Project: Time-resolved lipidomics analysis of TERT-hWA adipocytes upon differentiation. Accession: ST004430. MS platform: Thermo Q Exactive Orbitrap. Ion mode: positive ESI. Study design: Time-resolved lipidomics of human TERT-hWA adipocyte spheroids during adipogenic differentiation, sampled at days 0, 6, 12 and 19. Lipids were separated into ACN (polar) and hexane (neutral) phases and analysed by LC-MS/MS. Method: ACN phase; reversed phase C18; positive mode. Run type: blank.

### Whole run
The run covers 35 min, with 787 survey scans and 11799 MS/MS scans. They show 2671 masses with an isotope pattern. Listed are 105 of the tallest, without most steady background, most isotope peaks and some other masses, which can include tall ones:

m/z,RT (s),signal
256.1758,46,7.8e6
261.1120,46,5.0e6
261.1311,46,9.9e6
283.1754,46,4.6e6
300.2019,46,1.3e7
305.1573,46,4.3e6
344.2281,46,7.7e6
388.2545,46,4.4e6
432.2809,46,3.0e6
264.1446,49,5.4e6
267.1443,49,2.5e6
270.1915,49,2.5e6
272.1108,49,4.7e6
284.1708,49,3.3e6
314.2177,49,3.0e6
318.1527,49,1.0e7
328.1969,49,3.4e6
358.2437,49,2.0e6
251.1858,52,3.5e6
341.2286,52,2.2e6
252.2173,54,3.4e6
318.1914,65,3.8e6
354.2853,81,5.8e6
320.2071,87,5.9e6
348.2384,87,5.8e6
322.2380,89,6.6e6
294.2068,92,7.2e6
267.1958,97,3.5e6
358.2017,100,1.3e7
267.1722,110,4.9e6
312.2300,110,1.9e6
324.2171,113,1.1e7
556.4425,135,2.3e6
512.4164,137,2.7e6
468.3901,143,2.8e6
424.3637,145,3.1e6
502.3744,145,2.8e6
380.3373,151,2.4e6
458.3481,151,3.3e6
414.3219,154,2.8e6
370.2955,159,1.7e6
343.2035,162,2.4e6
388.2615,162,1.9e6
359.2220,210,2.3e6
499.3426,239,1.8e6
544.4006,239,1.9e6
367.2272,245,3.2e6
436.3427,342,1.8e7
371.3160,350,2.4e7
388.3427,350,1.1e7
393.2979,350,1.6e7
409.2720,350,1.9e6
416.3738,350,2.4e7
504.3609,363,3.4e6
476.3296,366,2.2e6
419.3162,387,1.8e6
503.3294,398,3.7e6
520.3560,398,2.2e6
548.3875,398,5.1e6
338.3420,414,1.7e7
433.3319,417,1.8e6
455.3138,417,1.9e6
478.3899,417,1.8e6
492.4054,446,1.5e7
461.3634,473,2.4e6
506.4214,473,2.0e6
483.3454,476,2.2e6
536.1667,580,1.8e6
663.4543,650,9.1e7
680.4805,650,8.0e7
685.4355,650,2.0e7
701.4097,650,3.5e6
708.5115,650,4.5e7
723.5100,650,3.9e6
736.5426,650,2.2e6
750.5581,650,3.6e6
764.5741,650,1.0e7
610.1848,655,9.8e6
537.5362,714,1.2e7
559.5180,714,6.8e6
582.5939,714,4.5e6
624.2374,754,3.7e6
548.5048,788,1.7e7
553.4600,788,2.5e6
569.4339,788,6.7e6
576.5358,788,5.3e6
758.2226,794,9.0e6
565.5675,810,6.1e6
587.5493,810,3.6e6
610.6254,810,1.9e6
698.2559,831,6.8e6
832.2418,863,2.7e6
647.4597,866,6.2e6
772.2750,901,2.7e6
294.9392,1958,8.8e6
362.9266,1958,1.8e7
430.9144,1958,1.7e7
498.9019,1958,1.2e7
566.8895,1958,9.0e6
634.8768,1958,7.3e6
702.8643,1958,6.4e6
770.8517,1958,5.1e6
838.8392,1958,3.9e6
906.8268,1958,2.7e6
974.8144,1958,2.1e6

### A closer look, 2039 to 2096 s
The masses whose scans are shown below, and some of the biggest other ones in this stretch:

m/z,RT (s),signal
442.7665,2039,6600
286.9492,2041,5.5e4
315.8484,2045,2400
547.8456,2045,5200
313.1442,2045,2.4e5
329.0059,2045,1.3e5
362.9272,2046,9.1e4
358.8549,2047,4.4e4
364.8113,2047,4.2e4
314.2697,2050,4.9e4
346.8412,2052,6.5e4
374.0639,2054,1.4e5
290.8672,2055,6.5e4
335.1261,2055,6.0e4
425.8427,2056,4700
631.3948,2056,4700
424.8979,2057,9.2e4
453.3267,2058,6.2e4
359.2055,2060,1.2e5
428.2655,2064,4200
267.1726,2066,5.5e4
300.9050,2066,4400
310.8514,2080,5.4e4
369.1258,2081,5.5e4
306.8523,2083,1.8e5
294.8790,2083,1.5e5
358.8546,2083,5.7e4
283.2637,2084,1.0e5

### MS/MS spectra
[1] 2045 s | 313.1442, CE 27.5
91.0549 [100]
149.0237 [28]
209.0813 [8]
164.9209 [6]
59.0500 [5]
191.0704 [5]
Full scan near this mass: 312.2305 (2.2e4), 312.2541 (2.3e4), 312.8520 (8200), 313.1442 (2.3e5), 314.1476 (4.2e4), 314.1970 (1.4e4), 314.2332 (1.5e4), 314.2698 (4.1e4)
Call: [M+H]+ of C19H20O4; probably Benzyl butyl phthalate, CCCCOC(=O)c1ccccc1C(=O)OCc1ccccc1 or a near isomer. Class: Benzene and substituted derivatives.
Peak assignments: 209.0813: C11H13O4+ loss of C8H8 | 191.0704: C11H11O3+ loss of C8H10O | 149.0237: C8H5O3+ loss of C11H16O | 91.0549: C7H7+ | 59.0500: C3H7O+

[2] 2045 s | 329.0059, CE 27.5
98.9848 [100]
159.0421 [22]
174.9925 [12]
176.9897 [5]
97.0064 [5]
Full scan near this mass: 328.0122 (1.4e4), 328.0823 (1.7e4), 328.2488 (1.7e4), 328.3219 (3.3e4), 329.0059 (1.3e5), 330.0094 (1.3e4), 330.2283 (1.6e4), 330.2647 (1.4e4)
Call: Tentative composition C9H19Cl3O4P+. What was isolated is the M+2 isotope of that ion.

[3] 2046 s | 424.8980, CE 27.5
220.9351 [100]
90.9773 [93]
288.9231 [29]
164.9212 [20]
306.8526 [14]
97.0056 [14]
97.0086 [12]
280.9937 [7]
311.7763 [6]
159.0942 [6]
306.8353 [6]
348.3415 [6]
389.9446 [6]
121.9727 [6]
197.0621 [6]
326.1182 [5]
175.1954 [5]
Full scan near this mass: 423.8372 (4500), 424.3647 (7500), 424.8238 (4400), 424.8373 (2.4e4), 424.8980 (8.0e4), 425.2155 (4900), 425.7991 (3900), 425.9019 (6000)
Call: Reads as inorganic or metal-containing ion. A better scan would help confirm this.

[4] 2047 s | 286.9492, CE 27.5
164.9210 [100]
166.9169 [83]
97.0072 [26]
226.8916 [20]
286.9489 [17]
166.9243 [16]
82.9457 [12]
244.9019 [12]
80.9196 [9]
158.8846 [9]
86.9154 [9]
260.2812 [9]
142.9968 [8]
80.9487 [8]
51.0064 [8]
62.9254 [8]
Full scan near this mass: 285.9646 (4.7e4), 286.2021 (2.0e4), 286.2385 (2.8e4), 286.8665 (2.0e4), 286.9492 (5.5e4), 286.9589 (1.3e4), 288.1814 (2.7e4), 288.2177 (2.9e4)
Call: Reads as inorganic or metal-containing ion. The spectrum may be mixed.

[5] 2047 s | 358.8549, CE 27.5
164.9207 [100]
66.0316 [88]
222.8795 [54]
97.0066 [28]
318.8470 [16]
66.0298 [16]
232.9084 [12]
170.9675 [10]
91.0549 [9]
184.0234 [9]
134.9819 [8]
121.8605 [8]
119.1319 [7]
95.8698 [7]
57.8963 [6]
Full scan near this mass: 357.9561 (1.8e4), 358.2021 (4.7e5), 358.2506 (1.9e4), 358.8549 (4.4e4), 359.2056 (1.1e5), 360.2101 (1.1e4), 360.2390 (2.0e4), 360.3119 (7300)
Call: Reads as inorganic or metal-containing ion. The spectrum may be mixed.

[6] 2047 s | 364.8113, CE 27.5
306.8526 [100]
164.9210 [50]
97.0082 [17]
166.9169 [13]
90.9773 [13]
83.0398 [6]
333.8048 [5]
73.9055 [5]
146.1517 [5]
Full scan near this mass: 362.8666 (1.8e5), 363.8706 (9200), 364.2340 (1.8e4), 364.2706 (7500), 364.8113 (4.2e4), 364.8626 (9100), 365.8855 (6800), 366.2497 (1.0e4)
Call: Reads as inorganic or metal-containing ion.

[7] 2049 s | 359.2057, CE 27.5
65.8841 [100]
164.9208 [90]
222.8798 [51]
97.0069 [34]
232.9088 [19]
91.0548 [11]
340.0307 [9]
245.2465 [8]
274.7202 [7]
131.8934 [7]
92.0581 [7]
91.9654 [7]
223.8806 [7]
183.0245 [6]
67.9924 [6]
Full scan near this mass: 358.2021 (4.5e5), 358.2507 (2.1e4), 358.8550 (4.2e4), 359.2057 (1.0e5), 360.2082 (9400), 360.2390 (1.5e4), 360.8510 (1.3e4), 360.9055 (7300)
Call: Tentative composition C21H28NO4+. What was isolated is the M+1 isotope of that ion.

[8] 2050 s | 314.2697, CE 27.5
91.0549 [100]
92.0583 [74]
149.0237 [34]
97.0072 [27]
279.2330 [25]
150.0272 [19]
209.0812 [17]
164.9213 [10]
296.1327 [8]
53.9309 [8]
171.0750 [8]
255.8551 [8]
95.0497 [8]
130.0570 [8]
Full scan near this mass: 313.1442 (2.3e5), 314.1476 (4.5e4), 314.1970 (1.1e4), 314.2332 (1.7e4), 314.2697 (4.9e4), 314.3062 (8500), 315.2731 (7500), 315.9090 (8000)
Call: Tentatively the lipid FA 18:2;O (C18H32O3, [M+NH4]+). The spectrum may be mixed.

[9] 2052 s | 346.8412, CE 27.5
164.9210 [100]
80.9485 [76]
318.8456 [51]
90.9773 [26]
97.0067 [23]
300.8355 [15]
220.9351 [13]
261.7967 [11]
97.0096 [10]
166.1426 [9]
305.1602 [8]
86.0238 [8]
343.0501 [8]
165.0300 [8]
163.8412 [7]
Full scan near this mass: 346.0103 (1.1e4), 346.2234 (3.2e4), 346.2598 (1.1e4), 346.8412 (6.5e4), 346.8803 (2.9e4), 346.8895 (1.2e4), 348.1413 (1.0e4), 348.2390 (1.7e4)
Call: Reads as inorganic or metal-containing ion.

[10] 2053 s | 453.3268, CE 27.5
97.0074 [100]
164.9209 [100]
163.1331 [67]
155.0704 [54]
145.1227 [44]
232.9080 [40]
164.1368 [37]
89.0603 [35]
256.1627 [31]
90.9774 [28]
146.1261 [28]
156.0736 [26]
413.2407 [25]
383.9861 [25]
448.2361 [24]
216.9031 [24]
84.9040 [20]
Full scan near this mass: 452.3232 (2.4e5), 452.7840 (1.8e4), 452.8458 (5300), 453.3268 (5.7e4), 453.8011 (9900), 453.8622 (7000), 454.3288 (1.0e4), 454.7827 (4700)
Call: Composition C22H46NO8+; not identified further. What was isolated is the M+1 isotope of that ion.

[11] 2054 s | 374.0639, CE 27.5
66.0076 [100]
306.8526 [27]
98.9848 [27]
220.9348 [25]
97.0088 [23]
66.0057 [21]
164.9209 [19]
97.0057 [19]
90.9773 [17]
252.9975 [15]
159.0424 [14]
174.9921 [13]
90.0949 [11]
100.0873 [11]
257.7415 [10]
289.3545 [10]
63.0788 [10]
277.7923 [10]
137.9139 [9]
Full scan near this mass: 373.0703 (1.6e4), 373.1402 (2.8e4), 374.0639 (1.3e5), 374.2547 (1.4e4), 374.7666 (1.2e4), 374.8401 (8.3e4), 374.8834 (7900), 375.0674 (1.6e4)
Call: Reads as inorganic or metal-containing ion. A better scan would help confirm this.

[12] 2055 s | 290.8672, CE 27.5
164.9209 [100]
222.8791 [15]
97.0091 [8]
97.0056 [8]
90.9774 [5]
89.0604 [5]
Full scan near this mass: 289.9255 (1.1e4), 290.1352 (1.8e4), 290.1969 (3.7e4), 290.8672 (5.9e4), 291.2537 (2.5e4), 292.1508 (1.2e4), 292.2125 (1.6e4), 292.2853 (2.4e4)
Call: Reads as inorganic or metal-containing ion.

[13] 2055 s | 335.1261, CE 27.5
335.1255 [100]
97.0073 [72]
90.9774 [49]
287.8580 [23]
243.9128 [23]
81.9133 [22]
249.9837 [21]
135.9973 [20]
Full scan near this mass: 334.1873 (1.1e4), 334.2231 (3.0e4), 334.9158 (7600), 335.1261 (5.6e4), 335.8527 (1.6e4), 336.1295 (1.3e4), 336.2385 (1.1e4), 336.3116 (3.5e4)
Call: Composition C19H20NaO4+; not identified further. Another ion of the same compound would help confirm this. Much of the strong signal is not assigned to this ion.

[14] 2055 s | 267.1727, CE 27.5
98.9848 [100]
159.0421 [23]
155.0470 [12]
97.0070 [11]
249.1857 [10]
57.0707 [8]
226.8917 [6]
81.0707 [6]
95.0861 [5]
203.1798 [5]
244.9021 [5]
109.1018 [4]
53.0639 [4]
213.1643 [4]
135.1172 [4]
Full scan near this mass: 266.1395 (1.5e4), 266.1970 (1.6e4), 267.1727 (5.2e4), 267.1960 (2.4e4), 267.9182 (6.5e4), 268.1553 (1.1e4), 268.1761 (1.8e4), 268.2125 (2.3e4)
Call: Small ions: 95.0861 C7H11+. Candidate ion formulas, none certain: C13H28ClO3+ 0.28. The spectrum may be mixed.

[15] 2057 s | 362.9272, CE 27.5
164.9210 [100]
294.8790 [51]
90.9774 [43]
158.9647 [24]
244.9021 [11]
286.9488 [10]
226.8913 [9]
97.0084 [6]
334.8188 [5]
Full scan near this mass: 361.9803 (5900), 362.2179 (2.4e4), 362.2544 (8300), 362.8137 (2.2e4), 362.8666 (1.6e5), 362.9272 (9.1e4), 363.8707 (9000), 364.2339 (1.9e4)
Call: Reads as salt cluster ion. The spectrum may be mixed.

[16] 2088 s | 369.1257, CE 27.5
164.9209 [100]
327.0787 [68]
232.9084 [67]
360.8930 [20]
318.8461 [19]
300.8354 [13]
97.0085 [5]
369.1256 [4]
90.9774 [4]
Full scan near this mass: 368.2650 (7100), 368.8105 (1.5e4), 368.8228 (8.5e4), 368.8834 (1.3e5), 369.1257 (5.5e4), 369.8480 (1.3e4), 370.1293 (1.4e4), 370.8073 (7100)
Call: Composition C21H22O4P+; not identified further. A better scan would help confirm this. Much of the strong signal is not assigned to this ion. The spectrum may be mixed.

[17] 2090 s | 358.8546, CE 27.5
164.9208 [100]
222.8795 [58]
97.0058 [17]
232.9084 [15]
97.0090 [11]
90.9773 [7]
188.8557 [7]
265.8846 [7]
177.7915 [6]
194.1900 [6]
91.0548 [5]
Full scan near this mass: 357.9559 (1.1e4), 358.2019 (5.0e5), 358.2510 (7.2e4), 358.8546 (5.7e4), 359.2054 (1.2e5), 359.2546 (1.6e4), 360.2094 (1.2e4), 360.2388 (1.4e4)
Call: Reads as inorganic or metal-containing ion. The spectrum may be mixed.

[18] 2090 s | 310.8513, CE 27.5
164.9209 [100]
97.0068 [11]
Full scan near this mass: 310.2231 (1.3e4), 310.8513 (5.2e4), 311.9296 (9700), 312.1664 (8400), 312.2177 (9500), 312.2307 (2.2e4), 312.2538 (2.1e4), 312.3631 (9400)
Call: Reads as inorganic or metal-containing ion. A better scan would help confirm this.

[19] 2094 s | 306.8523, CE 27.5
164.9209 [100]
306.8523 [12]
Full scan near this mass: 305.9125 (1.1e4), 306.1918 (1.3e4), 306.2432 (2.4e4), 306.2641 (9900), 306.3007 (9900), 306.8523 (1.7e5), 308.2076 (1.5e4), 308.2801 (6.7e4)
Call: Reads as inorganic or metal-containing ion.

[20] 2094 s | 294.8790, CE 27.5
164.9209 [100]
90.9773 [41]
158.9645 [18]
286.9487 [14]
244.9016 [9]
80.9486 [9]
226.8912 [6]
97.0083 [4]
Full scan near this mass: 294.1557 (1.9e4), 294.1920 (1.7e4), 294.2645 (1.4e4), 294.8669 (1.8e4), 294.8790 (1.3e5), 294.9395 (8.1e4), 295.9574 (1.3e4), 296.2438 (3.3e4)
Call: Reads as inorganic or metal-containing ion. The spectrum may be mixed.

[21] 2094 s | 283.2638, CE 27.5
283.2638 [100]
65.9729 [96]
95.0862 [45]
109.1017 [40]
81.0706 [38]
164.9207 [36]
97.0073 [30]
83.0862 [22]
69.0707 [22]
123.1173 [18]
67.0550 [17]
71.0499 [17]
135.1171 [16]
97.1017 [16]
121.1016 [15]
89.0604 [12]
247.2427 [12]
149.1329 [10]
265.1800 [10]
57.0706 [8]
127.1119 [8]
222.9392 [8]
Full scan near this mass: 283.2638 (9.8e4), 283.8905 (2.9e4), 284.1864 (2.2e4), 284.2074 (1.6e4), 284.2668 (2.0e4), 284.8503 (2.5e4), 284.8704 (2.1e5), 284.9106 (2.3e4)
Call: Likely formula C18H34O2 ([M+H]+, ion C18H35O2+).
Peak assignments: 283.2638: C18H35O2+ (precursor) | 247.2427: C18H31+ loss of 2 H2O | 149.1329: C11H17+ | 135.1171: C10H15+ | 127.1119: C8H15O+ loss of C10H20O | 123.1173: C9H15+ loss of C9H20O2 | 121.1016: C9H13+ | 109.1017: C8H13+ loss of C10H22O2 | 97.1017: C7H13+ loss of C11H22O2 | 95.0862: C7H11+ loss of C11H24O2 | 83.0862: C6H11+ | 81.0706: C6H9+ | 71.0499: C4H7O+ | 69.0707: C5H9+ | 67.0550: C5H7+ | 57.0706: C4H9+

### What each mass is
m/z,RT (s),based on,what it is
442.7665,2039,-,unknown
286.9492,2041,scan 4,probably an inorganic or metal-containing ion
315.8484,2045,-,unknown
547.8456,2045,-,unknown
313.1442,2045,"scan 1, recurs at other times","likely Benzyl butyl phthalate or an isomer, C19H20O4 [M+H]+, usually a lab contaminant (perhaps background, or a peak's tail)"
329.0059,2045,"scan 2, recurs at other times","perhaps an isotope peak of C9H19Cl3O4P+ (perhaps background, or a peak's tail)"
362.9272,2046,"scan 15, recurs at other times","probably a salt cluster ion (perhaps background, or a peak's tail)"
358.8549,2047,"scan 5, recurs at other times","probably an inorganic or metal-containing ion (perhaps background, or a peak's tail)"
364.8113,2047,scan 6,probably an inorganic or metal-containing ion
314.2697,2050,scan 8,"tentatively FA 18:2;O, C18H32O3 [M+NH4]+ (the spectrum may be mixed)"
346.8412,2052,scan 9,probably an inorganic or metal-containing ion
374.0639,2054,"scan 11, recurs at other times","probably an inorganic or metal-containing ion (perhaps background, or a peak's tail)"
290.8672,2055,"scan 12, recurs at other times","probably an inorganic or metal-containing ion (perhaps background, or a peak's tail)"
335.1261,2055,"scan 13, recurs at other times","probably C19H20NaO4+ (the spectrum may be mixed) (perhaps background, or a peak's tail)"
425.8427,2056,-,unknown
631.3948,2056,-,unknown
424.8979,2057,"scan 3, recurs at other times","probably an inorganic or metal-containing ion (perhaps background, or a peak's tail)"
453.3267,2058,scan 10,perhaps an isotope peak of C22H46NO8+
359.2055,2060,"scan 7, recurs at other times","perhaps an isotope peak of C21H28NO4+ (perhaps background, or a peak's tail)"
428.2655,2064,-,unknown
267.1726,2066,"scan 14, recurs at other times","unknown (perhaps background, or a peak's tail)"
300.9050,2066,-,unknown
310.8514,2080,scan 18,probably an inorganic or metal-containing ion
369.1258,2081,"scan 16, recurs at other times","probably C21H22O4P+ (the spectrum may be mixed) (perhaps background, or a peak's tail)"
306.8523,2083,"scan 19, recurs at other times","probably an inorganic or metal-containing ion (perhaps background, or a peak's tail)"
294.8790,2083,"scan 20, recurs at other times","probably an inorganic or metal-containing ion (perhaps background, or a peak's tail)"
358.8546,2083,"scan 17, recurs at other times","probably an inorganic or metal-containing ion (perhaps background, or a peak's tail)"
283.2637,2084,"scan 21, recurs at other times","probably C18H34O2 [M+H]+ (perhaps background, or a peak's tail)"